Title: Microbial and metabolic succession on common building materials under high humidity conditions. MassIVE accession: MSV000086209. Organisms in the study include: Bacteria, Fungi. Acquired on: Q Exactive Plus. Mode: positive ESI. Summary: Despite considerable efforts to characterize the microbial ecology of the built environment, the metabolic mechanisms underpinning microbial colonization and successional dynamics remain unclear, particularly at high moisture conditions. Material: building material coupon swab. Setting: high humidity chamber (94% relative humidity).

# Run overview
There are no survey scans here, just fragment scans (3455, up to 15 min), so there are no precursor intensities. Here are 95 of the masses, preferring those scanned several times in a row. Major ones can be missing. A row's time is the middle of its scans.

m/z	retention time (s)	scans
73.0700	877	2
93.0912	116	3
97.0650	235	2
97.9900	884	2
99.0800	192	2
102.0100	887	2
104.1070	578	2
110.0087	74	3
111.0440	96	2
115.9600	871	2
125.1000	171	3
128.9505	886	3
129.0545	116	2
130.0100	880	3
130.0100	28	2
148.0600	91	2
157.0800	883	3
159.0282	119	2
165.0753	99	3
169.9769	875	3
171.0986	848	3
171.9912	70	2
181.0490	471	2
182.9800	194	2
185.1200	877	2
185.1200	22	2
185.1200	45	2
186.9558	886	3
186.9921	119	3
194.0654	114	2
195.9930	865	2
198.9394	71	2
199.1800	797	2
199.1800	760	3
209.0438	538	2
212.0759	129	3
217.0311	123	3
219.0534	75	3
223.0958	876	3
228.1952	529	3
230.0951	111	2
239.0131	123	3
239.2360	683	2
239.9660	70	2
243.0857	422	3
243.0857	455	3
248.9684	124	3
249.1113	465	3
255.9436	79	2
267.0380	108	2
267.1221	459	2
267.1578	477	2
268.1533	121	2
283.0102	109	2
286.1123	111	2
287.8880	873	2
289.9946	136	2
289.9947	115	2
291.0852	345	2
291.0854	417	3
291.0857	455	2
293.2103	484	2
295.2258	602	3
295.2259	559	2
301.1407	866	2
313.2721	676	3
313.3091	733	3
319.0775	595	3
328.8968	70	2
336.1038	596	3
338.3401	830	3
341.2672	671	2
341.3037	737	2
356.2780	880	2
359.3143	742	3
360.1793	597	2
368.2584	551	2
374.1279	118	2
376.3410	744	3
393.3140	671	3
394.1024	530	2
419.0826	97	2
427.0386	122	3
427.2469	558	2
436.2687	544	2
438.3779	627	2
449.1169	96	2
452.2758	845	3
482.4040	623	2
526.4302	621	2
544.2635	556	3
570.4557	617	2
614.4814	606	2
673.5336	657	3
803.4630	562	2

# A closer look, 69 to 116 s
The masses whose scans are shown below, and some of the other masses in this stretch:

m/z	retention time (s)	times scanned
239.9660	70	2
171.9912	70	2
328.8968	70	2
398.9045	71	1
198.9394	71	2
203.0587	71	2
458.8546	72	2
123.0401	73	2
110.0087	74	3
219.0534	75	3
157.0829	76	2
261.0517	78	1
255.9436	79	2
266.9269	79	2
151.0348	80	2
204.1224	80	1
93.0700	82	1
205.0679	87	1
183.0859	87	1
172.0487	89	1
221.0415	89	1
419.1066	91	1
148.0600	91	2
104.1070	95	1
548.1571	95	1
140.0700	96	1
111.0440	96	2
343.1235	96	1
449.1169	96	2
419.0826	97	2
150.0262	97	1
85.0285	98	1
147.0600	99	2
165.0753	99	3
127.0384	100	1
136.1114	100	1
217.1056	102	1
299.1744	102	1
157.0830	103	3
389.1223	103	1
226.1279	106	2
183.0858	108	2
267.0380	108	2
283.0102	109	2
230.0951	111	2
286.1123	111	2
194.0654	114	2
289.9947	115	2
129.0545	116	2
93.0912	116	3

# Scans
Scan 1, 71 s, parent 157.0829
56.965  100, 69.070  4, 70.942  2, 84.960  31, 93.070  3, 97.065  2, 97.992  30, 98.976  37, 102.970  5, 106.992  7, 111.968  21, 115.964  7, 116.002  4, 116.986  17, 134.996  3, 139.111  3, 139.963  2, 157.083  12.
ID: Best ion formula, uncertain: C6H14NaO3+. A better scan would help confirm this. Much of the strong signal is not assigned to this ion.

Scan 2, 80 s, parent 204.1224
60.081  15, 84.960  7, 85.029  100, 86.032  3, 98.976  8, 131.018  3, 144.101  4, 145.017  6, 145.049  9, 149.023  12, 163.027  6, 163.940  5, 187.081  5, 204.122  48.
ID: The ion is C9H18NO4+. (p = 1.00). Class: Fatty Acyls.
Annotated peaks: m/z 60.081 C3H10N+; m/z 85.029 C4H5O2+; m/z 145.049 C6H9O4+; m/z 204.122 precursor

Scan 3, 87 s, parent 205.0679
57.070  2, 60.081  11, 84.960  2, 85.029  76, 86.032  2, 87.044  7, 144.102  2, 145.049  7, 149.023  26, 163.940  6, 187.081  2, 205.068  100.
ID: Mannitol, OCC(O)C(O)C(O)C(O)CO or a close isomer (C6H14O6, [M+Na]+). (p = 0.91). Class: Organooxygen compounds.
Annotated peaks: m/z 85.029 C4H5O2+; m/z 87.044 C4H7O2+; m/z 145.049 C6H9O4+; m/z 205.068 precursor

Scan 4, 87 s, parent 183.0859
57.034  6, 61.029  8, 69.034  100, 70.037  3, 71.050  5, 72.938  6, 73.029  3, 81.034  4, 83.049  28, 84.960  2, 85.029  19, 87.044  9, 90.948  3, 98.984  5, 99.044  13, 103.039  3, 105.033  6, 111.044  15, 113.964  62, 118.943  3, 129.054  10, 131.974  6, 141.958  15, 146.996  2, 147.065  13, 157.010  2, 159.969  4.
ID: Appears at about the same time as scan 3, and together they fit one molecule, C6H14O6, as [M+Na]+ there and [M+H]+ here. Tentatively Mannitol, OCC(O)C(O)C(O)C(O)CO or a related isomer (C6H14O6, [M+H]+). (p = 0.67).
Annotated peaks: m/z 57.034 C3H5O+; m/z 61.029 C2H5O2+; m/z 69.034 C4H5O+; m/z 71.050 C4H7O+; m/z 81.034 C5H5O+; m/z 83.049 C5H7O+; m/z 85.029 C4H5O2+; m/z 87.044 C4H7O2+; m/z 99.044 C5H7O2+; m/z 111.044 C6H7O2+; m/z 129.054 C6H9O3+; m/z 147.065 C6H11O4+

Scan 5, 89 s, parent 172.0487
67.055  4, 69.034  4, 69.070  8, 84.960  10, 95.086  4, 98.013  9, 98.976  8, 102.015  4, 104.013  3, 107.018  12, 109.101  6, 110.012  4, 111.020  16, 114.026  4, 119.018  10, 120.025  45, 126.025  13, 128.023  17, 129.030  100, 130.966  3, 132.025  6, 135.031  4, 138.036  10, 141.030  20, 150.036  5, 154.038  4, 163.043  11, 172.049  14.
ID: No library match. Formula: undetermined.

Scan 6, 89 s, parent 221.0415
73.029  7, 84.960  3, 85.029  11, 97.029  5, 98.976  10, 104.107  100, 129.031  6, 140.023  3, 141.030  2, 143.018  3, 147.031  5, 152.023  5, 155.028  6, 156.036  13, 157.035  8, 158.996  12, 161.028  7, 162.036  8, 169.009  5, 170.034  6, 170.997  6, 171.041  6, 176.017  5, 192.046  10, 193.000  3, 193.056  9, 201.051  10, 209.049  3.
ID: Appears at about the same time as scan 3, and the two masses fit one molecule, C6H14O6, as [M+Na]+ there and [M+K]+ here. So this ion is probably C6H14KO6+.

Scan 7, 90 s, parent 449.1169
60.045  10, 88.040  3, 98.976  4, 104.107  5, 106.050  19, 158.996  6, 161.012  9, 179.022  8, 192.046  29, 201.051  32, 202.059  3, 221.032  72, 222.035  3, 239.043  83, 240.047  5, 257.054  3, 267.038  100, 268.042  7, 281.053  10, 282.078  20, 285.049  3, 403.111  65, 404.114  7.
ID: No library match. Formula: undetermined. Losses from the precursor: CH2O2 to 403.111. Small ions: 106.050 C3H8NO3+, 60.045 C2H6NO+.

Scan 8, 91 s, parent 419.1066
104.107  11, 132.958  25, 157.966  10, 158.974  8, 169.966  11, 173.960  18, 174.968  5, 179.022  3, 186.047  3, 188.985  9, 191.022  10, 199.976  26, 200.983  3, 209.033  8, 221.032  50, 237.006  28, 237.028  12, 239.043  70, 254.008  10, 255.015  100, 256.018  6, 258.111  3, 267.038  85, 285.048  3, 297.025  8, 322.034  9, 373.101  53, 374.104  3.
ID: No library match. Formula: undetermined. Losses from the precursor: CH2O2 to 373.101, C6H12O6 to 239.043. Small ions: 104.107 C5H14NO+.

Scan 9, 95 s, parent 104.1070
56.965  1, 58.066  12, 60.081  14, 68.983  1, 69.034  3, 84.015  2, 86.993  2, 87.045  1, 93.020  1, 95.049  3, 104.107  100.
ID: The ion is C5H14NO+. Possibly formed in the source. (p = 0.96).
Annotated peaks: m/z 58.066 C3H8N+; m/z 60.081 C3H10N+; m/z 104.107 precursor

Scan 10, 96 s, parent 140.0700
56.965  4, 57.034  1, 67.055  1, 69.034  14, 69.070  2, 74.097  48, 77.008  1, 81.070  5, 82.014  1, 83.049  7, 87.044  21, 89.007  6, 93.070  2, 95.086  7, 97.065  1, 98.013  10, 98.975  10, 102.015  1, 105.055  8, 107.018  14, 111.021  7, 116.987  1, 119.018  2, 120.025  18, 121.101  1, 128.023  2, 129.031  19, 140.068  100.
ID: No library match. Formula: undetermined. Small ions: 87.044 C4H7O2+, 83.049 C5H7O+, 81.070 C6H9+, 74.097 C4H12N+, 69.034 C4H5O+.

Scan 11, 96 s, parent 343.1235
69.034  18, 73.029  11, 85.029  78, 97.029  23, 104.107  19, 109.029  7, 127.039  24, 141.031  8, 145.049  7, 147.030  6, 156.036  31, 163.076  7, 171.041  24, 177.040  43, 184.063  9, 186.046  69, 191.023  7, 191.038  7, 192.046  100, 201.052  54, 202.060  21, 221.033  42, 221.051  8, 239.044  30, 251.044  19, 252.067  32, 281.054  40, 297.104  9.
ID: Likely formula C12H22O11 ([M+H]+, ion C12H23O11+). Much of the strong signal is not assigned to this ion.

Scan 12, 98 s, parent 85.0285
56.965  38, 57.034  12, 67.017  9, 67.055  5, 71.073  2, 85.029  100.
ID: The ion is C4H5O2+. A better scan would help confirm this.

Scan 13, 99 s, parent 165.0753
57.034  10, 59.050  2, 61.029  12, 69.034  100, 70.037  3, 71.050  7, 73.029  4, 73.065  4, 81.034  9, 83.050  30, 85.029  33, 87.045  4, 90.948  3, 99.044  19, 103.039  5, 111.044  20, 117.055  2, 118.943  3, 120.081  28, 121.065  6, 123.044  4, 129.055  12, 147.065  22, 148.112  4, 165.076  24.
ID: C6H14O6, [M+H-H2O]+: Mannitol or an isomer (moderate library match). OCC(O)C(O)C(O)C(O)CO. Class: Organic oxygen compounds / Organooxygen compounds.
Annotated peaks: m/z 57.034 C3H5O+; m/z 59.050 C3H7O+; m/z 61.029 C2H5O2+; m/z 69.034 C4H5O+; m/z 71.050 C4H7O+; m/z 73.029 C3H5O2+; m/z 81.034 C5H5O+; m/z 83.050 C5H7O+; m/z 85.029 C4H5O2+; m/z 87.045 C4H7O2+; m/z 99.044 C5H7O2+; m/z 103.039 C4H7O3+; m/z 111.044 C6H7O2+; m/z 117.055 C5H9O3+; m/z 129.055 C6H9O3+; m/z 147.065 C6H11O4+; m/z 165.076 precursor

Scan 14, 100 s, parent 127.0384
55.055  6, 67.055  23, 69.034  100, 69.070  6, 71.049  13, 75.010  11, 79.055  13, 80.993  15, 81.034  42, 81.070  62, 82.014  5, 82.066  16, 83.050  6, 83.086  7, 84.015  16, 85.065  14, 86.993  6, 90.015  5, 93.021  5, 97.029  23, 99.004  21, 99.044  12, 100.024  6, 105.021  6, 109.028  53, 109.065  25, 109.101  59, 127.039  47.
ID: The ion is C6H7O3+. Possibly formed in the source. (p = 0.99).
Annotated peaks: m/z 55.055 C4H7+; m/z 69.034 C4H5O+; m/z 71.049 C4H7O+; m/z 81.034 C5H5O+; m/z 83.050 C5H7O+; m/z 97.029 C5H5O2+; m/z 99.044 C5H7O2+; m/z 109.028 C6H5O2+; m/z 127.039 precursor

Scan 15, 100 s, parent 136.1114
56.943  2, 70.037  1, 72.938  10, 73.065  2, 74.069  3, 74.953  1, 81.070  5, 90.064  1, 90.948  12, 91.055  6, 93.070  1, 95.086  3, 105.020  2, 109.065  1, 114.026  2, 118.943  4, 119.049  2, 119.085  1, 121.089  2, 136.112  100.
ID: Best ion formula, uncertain: C9H14N+.

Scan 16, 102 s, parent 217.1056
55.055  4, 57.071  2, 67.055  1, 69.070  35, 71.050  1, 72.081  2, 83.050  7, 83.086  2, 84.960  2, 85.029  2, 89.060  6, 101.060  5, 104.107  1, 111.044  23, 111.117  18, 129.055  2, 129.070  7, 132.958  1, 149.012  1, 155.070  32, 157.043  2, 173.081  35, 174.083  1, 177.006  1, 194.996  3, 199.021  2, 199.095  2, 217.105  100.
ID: Formula only (level 4): C9H14N4O, [M+Na]+.
Annotated peaks: m/z 55.055 C4H7+; m/z 57.071 C4H9+; m/z 69.070 C5H9+; m/z 72.081 C4H10N+; m/z 83.050 C5H7O+; m/z 83.086 C6H11+; m/z 199.095 C9H12N4Na+; m/z 217.105 precursor

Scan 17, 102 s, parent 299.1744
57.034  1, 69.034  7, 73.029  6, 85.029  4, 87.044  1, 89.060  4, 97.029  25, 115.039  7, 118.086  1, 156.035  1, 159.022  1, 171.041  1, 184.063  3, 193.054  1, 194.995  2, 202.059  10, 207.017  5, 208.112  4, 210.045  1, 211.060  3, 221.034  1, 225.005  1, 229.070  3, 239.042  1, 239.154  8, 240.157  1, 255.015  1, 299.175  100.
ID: The ion is C18H23N2O2+. (p = 0.97).
Annotated peaks: m/z 57.034 C3H5O+; m/z 69.034 C4H5O+; m/z 73.029 C3H5O2+; m/z 85.029 C4H5O2+; m/z 97.029 C5H5O2+; m/z 118.086 C5H12NO2+; m/z 184.063 C11H8N2O+•; m/z 208.112 C15H14N+; m/z 239.154 C16H19N2+; m/z 299.175 precursor

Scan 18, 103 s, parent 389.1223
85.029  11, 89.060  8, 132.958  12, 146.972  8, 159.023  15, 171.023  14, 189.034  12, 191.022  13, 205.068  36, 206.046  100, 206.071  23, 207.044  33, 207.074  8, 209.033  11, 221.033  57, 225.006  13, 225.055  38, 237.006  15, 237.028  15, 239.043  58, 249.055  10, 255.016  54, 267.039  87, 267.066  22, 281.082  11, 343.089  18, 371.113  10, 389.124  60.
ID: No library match. Formula: undetermined. Small ions: 89.060 C4H9O2+, 85.029 C4H5O2+.

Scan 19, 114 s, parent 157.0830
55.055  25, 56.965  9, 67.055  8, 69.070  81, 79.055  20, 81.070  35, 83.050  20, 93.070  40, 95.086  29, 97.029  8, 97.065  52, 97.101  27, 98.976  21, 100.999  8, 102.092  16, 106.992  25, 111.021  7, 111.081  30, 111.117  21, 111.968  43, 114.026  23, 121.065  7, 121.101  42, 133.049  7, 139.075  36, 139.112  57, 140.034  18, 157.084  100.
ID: Best ion formula, uncertain: C6H14NaO3+. A better scan would help confirm this.

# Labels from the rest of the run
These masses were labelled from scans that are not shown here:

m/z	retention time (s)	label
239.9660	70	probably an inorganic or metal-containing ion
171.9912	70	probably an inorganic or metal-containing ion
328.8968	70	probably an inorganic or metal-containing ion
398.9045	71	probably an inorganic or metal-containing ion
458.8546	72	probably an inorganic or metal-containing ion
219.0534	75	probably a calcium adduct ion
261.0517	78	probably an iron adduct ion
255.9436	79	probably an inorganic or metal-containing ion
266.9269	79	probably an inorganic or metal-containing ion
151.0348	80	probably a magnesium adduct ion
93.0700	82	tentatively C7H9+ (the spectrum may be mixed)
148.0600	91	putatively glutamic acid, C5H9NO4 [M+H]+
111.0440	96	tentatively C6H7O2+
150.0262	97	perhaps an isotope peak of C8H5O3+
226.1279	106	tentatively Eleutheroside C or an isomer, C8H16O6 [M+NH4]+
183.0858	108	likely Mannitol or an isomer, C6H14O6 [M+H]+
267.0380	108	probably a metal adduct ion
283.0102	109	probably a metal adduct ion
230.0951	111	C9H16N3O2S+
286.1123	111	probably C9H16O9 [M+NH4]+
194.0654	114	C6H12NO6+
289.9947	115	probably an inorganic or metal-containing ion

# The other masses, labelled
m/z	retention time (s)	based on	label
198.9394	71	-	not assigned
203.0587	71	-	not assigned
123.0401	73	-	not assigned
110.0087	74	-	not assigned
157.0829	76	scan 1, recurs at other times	tentatively C6H14NaO3+ (the spectrum may be mixed) (perhaps background, or a peak's tail)
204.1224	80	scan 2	C9H18NO4+
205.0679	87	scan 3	Mannitol or an isomer, C6H14O6 [M+Na]+
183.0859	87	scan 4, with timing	probably [M+H]+ of the molecule that gives 205.0679 (Mannitol or an isomer)
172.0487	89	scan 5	not assigned
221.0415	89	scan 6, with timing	probably [M+K]+ of the molecule that gives 205.0679 (Mannitol or an isomer)
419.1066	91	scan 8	not assigned
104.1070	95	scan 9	C5H14NO+
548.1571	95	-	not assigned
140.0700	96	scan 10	not assigned
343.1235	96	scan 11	probably C12H22O11 [M+H]+ (the spectrum may be mixed)
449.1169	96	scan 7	not assigned
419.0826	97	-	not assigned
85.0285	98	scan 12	probably C4H5O2+
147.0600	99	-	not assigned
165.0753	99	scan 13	tentatively Mannitol or an isomer, C6H14O6 [M+H-H2O]+
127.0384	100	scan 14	C6H7O3+
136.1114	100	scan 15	tentatively C9H14N+
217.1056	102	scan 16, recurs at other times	probably C9H14N4O [M+Na]+ (perhaps background, or a peak's tail)
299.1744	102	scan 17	C18H23N2O2+
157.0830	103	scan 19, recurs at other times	tentatively C6H14NaO3+ (perhaps background, or a peak's tail)
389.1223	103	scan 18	not assigned
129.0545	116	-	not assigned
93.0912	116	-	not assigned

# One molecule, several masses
- At 87 s, 3 masses probably come from one molecule, Mannitol or an isomer (C6H14O6): 205.0679 [M+Na]+, 183.0859 [M+H]+ and 221.0415 [M+K]+.